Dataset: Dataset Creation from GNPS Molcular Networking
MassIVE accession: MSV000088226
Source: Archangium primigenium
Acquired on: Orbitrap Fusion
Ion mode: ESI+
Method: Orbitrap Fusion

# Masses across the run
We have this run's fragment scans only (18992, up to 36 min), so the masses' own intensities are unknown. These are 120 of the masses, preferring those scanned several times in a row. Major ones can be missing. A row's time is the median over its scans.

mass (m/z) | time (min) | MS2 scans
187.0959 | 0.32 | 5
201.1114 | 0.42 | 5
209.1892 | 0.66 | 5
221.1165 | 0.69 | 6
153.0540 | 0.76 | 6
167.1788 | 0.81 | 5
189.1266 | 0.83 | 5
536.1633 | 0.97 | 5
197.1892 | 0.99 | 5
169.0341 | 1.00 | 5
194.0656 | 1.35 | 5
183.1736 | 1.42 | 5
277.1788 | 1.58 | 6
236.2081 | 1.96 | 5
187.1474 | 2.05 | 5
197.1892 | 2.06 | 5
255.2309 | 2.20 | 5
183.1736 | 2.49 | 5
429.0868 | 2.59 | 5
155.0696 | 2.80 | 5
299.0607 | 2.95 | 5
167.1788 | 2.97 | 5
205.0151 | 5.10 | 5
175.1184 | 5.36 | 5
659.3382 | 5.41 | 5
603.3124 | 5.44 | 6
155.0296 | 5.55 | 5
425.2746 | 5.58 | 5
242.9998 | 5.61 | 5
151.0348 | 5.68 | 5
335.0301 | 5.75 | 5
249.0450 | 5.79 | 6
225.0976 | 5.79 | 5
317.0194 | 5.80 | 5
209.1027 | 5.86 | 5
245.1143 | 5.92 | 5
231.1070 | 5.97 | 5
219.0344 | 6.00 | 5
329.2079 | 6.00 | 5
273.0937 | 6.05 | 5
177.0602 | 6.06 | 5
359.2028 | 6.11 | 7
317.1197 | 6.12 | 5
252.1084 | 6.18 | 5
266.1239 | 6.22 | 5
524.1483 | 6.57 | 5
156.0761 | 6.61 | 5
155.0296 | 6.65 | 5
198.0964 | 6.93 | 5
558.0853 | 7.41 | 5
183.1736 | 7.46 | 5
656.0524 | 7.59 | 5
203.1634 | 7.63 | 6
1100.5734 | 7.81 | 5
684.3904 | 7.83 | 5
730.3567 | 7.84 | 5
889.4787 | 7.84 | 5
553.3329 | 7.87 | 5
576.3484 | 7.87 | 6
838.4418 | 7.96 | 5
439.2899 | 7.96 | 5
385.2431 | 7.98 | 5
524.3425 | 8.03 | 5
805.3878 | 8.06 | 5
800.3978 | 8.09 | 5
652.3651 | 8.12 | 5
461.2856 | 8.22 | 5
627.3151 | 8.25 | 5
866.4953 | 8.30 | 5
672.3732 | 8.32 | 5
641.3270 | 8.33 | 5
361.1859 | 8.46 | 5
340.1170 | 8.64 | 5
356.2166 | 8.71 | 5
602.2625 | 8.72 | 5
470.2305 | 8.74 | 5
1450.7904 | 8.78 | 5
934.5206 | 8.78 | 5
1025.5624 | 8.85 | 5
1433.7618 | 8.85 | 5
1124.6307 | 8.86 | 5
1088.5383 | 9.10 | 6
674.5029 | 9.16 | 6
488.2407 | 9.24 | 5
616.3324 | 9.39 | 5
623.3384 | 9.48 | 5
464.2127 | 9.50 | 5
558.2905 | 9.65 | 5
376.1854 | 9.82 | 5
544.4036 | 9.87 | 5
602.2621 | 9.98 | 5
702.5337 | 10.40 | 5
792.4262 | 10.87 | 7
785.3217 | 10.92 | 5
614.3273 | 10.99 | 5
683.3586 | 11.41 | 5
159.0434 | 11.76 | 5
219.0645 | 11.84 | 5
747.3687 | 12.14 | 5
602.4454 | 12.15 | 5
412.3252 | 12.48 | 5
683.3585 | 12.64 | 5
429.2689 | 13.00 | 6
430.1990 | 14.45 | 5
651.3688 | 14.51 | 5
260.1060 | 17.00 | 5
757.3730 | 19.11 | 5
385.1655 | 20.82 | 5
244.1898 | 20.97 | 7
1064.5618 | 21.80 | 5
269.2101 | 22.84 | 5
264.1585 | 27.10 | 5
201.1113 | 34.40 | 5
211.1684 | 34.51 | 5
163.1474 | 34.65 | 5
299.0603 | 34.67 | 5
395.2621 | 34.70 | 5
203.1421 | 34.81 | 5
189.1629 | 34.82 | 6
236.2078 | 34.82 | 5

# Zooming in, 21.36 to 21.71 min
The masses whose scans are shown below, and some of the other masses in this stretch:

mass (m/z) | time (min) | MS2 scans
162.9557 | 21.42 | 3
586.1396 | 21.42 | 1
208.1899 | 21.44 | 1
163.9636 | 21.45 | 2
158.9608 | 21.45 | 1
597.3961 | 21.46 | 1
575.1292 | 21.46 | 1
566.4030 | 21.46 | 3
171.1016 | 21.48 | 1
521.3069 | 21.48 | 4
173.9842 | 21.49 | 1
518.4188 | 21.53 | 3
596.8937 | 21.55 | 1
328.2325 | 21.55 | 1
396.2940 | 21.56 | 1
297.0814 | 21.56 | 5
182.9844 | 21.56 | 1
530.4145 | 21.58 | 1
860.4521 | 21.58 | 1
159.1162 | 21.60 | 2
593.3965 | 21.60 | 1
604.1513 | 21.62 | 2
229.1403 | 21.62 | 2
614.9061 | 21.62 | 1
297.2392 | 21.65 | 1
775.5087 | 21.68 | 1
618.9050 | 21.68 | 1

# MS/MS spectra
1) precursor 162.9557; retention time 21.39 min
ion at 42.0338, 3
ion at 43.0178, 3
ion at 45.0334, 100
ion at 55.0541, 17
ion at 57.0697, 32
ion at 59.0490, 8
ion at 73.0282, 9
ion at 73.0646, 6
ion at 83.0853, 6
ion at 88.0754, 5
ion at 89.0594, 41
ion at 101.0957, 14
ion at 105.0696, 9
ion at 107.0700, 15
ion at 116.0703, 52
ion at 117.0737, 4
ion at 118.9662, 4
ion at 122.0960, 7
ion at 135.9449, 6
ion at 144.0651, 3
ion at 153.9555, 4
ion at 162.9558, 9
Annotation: Unknown.

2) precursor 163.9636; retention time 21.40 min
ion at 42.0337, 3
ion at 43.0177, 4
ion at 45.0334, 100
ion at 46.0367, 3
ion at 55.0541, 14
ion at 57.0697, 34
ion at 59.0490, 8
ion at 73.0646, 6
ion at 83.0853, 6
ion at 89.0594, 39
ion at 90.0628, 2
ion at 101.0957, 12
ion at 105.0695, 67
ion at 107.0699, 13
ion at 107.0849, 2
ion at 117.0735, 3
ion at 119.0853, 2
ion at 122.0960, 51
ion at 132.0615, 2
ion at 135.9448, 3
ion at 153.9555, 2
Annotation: No confident match or formula.

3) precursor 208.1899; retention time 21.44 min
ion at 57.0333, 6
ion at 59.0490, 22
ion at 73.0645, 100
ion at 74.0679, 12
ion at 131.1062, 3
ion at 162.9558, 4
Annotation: Likely formula C10H22O3 ([M+NH4]+, ion C10H26NO3+). Likely class: Organooxygen compounds.
Assigned peaks: 57.0333 C3H5O+; 59.0490 C3H7O+; 73.0645 C4H9O+

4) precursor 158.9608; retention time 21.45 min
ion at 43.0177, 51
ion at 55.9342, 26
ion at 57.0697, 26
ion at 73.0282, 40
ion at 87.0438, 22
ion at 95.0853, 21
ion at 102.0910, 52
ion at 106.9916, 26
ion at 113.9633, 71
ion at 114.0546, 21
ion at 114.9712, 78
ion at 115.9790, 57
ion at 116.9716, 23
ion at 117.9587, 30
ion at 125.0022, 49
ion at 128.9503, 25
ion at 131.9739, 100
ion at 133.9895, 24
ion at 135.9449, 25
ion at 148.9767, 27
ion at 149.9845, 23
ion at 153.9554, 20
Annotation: Probably not a sample metabolite as such: iron adduct ion, FeC3H5NO3+.

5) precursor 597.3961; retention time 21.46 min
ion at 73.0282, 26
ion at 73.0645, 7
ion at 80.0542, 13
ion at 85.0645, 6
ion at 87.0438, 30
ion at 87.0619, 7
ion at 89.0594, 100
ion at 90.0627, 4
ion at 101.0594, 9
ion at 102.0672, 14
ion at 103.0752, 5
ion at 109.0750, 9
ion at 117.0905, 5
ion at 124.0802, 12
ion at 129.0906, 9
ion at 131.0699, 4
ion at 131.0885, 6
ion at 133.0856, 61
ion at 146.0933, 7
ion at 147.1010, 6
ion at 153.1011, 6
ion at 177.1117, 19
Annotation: Small ions: 147.1010 C7H15O3+, 133.0856 C6H13O3+, 129.0906 C7H13O2+, 117.0905 C6H13O2+, 103.0752 C5H11O2+, 101.0594 C5H9O2+, 89.0594 C4H9O2+, 87.0438 C4H7O2+, 85.0645 C5H9O+, 73.0645 C4H9O+, 73.0282 C3H5O2+. Often a marker: 133.0856 (polyethylene glycol unit), 89.0594 (polyethylene glycol unit); isomers are possible. Tentative formulas, best first: C33H57O9+, score 0.12.

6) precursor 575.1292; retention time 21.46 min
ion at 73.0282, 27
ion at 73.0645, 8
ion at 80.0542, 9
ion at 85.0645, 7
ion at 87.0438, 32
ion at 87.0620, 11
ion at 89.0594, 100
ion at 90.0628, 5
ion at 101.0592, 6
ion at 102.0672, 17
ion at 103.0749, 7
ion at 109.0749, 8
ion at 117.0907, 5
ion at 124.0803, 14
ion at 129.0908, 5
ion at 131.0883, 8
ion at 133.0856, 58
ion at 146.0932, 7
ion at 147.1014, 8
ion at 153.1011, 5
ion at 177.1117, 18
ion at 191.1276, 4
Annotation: Small ions: 147.1014 C7H15O3+, 133.0856 C6H13O3+, 103.0749 C5H11O2+, 101.0592 C5H9O2+, 89.0594 C4H9O2+, 87.0438 C4H7O2+, 85.0645 C5H9O+, 73.0645 C4H9O+, 73.0282 C3H5O2+. Often a marker: 133.0856 (polyethylene glycol unit), 89.0594 (polyethylene glycol unit); isomers are possible.

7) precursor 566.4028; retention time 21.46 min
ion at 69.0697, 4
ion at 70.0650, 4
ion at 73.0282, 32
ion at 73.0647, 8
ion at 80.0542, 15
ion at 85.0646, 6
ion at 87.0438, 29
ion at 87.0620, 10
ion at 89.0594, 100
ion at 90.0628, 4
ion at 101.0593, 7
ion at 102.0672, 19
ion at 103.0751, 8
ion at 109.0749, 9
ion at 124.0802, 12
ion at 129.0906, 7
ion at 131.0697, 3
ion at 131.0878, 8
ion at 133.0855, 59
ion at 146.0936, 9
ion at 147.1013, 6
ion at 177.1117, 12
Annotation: Tentative formulas, best first: C32H56NO7+, score 0.61. If C32H56NO7+: assigned product ions: 147.1013 C7H15O3+, 129.0906 C7H13O2+, 103.0751 C5H11O2+, 101.0593 C5H9O2+, 87.0438 C4H7O2+, 85.0646 C5H9O+, 73.0647 C4H9O+, 73.0282 C3H5O2+.

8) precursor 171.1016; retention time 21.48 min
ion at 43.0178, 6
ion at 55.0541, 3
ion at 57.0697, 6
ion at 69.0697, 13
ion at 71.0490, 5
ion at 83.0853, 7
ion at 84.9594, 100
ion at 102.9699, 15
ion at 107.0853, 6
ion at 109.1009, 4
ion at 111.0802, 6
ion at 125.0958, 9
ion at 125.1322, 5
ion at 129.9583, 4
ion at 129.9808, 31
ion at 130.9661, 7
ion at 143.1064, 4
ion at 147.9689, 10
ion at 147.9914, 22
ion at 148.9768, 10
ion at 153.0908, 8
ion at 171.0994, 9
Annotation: Ion formula probably C9H15O3+. This ion alone may not settle the call. Much of the strong signal is not assigned to this ion.

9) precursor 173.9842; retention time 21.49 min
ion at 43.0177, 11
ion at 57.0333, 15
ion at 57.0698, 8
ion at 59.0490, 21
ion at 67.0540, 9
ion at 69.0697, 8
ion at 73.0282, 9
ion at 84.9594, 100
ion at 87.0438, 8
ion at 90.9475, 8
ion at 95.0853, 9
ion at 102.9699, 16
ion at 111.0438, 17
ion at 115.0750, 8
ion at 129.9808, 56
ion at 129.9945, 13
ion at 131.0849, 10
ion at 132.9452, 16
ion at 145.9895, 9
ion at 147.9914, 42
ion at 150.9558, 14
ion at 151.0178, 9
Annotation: Losses from the precursor: CO2 to 129.9945. Small ions: 43.0177 C2H3O+.

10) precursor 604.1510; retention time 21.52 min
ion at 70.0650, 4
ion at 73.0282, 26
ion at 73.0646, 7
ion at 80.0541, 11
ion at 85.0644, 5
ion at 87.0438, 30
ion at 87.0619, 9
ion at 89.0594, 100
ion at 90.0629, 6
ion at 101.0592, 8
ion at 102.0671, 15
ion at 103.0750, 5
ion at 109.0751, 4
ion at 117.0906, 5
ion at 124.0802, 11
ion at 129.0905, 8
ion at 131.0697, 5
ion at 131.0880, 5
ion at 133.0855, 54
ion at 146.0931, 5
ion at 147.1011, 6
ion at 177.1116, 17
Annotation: Small ions: 147.1011 C7H15O3+, 133.0855 C6H13O3+, 129.0905 C7H13O2+, 103.0750 C5H11O2+, 101.0592 C5H9O2+, 89.0594 C4H9O2+, 87.0438 C4H7O2+, 73.0646 C4H9O+, 73.0282 C3H5O2+. Often a marker: 133.0855 (polyethylene glycol unit), 89.0594 (polyethylene glycol unit); isomers are possible.

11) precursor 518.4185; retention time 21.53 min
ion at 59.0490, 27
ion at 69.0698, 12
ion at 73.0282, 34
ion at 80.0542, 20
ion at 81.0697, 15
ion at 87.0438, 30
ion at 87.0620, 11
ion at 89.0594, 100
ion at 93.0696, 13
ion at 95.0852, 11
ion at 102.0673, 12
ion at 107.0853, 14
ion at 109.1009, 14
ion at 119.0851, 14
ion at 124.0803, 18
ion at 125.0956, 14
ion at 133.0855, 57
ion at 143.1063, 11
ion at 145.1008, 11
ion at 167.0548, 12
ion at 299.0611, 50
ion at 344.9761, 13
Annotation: Likely formula C32H52O4 ([M+NH4]+, ion C32H56NO4+).
Assigned peaks: 59.0490 C3H7O+; 69.0698 C5H9+; 73.0282 C3H5O2+; 81.0697 C6H9+; 87.0438 C4H7O2+; 93.0696 C7H9+; 95.0852 C7H11+; 107.0853 C8H11+; 109.1009 C8H13+; 119.0851 C9H11+; 125.0956 C8H13O+; 143.1063 C8H15O2+; 145.1008 C11H13+

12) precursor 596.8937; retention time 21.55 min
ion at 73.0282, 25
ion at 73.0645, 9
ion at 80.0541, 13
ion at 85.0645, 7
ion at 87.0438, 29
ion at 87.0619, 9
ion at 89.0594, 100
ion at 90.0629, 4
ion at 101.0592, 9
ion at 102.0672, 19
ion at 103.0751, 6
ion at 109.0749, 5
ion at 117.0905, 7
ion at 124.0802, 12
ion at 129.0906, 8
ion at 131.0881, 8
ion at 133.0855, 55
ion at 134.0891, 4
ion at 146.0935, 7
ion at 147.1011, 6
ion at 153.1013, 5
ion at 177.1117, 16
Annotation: Small ions: 147.1011 C7H15O3+, 133.0855 C6H13O3+, 129.0906 C7H13O2+, 117.0905 C6H13O2+, 103.0751 C5H11O2+, 101.0592 C5H9O2+, 89.0594 C4H9O2+, 87.0438 C4H7O2+, 85.0645 C5H9O+, 73.0645 C4H9O+, 73.0282 C3H5O2+. Often a marker: 133.0855 (polyethylene glycol unit), 89.0594 (polyethylene glycol unit); isomers are possible.

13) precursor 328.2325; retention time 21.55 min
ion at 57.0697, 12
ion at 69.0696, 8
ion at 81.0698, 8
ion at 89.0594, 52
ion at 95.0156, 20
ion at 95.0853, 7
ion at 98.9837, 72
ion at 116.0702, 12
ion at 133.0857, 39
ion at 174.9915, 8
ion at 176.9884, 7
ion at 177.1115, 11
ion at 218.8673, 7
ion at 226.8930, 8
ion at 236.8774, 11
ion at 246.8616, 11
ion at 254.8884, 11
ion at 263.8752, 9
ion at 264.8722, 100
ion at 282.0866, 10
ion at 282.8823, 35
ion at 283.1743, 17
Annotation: Ion formula probably C14H34NO7+. Much of the strong signal is not assigned to this ion.

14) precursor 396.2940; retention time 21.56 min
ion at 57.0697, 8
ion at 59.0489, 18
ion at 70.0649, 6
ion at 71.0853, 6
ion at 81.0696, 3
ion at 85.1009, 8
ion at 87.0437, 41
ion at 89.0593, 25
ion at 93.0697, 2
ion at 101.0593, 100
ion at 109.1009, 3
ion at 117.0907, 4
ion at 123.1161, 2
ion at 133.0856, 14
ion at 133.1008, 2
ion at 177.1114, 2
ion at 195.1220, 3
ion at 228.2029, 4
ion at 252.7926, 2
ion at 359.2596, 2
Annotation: Likely formula C19H38O7 ([M+NH4]+, ion C19H42NO7+).
Assigned peaks: 57.0697 C4H9+; 59.0489 C3H7O+; 71.0853 C5H11+; 85.1009 C6H13+; 87.0437 C4H7O2+; 89.0593 C4H9O2+; 101.0593 C5H9O2+; 117.0907 C6H13O2+; 133.0856 C6H13O3+

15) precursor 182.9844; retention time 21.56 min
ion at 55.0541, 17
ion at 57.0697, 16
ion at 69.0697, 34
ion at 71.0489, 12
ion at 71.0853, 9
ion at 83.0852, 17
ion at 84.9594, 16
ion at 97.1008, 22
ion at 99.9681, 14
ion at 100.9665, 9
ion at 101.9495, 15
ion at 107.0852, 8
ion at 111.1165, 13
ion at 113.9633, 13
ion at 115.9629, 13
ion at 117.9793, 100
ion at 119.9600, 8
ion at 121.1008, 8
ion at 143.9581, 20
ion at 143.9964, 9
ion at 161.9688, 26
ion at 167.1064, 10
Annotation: Probably not a sample metabolite as such: iron adduct ion, FeC5H7N2O2+. A better scan would help confirm this.

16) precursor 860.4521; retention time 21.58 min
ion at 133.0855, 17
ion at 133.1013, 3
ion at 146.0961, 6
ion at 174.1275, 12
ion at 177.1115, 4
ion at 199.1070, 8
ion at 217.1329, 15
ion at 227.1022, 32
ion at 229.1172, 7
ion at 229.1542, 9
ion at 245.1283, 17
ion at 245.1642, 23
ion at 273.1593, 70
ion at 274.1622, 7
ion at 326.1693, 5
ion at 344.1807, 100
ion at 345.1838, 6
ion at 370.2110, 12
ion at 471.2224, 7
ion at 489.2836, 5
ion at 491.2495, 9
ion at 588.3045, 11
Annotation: Small ions: 174.1275 C12H16N+, 146.0961 C10H12N+, 133.0855 C6H13O3+. Often a marker: 133.0855 (polyethylene glycol unit); isomers are possible.

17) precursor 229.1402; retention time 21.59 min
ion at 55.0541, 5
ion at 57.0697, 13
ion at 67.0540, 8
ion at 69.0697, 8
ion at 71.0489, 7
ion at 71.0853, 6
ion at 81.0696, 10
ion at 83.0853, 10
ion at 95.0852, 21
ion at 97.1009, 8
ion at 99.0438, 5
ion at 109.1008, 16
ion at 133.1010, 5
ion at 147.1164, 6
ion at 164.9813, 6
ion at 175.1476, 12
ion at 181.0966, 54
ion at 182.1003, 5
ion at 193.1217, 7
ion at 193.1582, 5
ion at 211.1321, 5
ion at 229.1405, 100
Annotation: Likely formula C10H22O4 ([M+Na]+, ion C10H22NaO4+). Likely class: Organooxygen compounds. This ion alone may not settle the call.
Assigned peaks: 55.0541 C4H7+; 57.0697 C4H9+; 67.0540 C5H7+; 69.0697 C5H9+; 71.0489 C4H7O+; 71.0853 C5H11+; 81.0696 C6H9+; 83.0853 C6H11+; 95.0852 C7H11+; 97.1009 C7H13+; 99.0438 C5H7O2+; 109.1008 C8H13+; 133.1010 C10H13+; 229.1405 C10H22NaO4+ (precursor)

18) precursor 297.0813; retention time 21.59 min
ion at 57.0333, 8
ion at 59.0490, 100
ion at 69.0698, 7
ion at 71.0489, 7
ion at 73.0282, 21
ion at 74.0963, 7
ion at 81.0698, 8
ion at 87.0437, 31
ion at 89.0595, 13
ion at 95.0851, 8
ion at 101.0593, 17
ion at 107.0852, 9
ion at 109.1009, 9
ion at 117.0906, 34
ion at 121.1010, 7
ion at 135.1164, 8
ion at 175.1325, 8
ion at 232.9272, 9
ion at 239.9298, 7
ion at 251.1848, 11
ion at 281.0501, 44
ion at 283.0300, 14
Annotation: Small ions: 101.0593 C5H9O2+, 95.0851 C7H11+, 89.0595 C4H9O2+, 87.0437 C4H7O2+, 81.0698 C6H9+, 74.0963 C4H12N+, 73.0282 C3H5O2+, 71.0489 C4H7O+, 69.0698 C5H9+, 59.0490 C3H7O+, 57.0333 C3H5O+.

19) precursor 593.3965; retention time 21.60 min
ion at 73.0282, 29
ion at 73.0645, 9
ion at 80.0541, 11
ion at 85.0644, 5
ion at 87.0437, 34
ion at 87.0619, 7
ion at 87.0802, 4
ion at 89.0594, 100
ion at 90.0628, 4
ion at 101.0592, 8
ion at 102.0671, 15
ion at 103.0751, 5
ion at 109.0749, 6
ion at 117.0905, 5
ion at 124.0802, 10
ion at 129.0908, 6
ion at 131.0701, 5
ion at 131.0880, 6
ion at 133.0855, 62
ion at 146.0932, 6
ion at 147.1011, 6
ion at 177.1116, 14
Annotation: Small ions: 147.1011 C7H15O3+, 133.0855 C6H13O3+, 129.0908 C7H13O2+, 101.0592 C5H9O2+, 89.0594 C4H9O2+, 87.0437 C4H7O2+, 85.0644 C5H9O+, 73.0645 C4H9O+, 73.0282 C3H5O2+. Often a marker: 133.0855 (polyethylene glycol unit), 89.0594 (polyethylene glycol unit); isomers are possible.

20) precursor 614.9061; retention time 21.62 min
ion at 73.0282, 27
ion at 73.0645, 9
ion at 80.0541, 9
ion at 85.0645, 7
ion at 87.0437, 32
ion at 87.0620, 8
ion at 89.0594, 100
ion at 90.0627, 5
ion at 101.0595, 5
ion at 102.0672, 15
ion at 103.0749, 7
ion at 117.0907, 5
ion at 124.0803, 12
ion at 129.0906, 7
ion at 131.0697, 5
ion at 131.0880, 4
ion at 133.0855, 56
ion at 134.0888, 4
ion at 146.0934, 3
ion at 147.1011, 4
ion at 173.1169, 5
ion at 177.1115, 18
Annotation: Small ions: 133.0855 C6H13O3+, 131.0697 C6H11O3+, 129.0906 C7H13O2+, 103.0749 C5H11O2+, 89.0594 C4H9O2+, 87.0437 C4H7O2+, 85.0645 C5H9O+, 73.0645 C4H9O+, 73.0282 C3H5O2+. Often a marker: 133.0855 (polyethylene glycol unit), 89.0594 (polyethylene glycol unit); isomers are possible.

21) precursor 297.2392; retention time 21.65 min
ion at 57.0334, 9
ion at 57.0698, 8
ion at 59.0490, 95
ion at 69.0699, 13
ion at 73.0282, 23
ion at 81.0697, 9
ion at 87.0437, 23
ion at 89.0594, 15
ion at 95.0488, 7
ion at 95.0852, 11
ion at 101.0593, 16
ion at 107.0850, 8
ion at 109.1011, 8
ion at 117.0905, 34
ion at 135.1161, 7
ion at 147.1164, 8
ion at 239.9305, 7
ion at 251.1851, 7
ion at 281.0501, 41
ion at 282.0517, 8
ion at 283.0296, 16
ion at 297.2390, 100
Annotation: Likely formula C16H34O3 ([M+Na]+, ion C16H34NaO3+). This ion alone may not settle the call.
Assigned peaks: 57.0334 C3H5O+; 57.0698 C4H9+; 59.0490 C3H7O+; 69.0699 C5H9+; 73.0282 C3H5O2+; 81.0697 C6H9+; 87.0437 C4H7O2+; 95.0852 C7H11+; 101.0593 C5H9O2+; 107.0850 C8H11+; 109.1011 C8H13+; 117.0905 C6H13O2+; 135.1161 C10H15+; 297.2390 C16H34NaO3+ (precursor)

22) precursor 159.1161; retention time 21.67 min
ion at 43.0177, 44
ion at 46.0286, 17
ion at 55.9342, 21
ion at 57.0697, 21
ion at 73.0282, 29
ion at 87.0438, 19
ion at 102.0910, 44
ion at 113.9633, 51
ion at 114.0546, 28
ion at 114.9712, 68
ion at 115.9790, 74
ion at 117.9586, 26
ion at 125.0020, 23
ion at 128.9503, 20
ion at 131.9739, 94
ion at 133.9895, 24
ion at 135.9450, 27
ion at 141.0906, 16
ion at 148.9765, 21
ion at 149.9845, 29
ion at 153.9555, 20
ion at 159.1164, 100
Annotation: Ion formula C12H15+; adduct and structure open. This ion alone may not settle the call. Much of the strong signal is not assigned to this ion.

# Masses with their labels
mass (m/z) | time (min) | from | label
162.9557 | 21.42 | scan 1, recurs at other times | unlabelled (perhaps background, or a peak's tail)
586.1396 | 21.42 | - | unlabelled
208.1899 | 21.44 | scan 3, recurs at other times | probably C10H22O3 [M+NH4]+ (perhaps background, or a peak's tail)
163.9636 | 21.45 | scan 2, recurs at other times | unlabelled (perhaps background, or a peak's tail)
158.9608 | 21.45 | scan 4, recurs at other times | probably an iron adduct ion (perhaps background, or a peak's tail)
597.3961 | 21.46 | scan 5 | unlabelled
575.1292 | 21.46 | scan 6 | unlabelled
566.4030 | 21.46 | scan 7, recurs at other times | unlabelled (perhaps background, or a peak's tail)
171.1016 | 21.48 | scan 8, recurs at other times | tentatively C9H15O3+ (the spectrum may be mixed) (perhaps background, or a peak's tail)
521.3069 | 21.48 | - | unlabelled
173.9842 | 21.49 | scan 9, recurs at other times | unlabelled (perhaps background, or a peak's tail)
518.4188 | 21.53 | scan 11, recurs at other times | probably C32H52O4 [M+NH4]+ (perhaps background, or a peak's tail)
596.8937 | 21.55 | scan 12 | unlabelled
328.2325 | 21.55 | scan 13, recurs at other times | tentatively C14H34NO7+ (the spectrum may be mixed) (perhaps background, or a peak's tail)
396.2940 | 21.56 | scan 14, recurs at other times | probably C19H38O7 [M+NH4]+ (perhaps background, or a peak's tail)
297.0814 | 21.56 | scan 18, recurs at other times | unlabelled (perhaps background, or a peak's tail)
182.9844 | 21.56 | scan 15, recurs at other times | probably an iron adduct ion (perhaps background, or a peak's tail)
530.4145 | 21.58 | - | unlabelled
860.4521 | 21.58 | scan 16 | unlabelled
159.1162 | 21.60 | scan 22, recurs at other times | probably C12H15+ (the spectrum may be mixed) (perhaps background, or a peak's tail)
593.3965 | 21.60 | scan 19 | unlabelled
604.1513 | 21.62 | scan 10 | unlabelled
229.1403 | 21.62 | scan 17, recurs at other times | probably C10H22O4 [M+Na]+ (perhaps background, or a peak's tail)
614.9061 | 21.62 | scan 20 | unlabelled
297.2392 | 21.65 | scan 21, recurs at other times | probably C16H34O3 [M+Na]+ (perhaps background, or a peak's tail)
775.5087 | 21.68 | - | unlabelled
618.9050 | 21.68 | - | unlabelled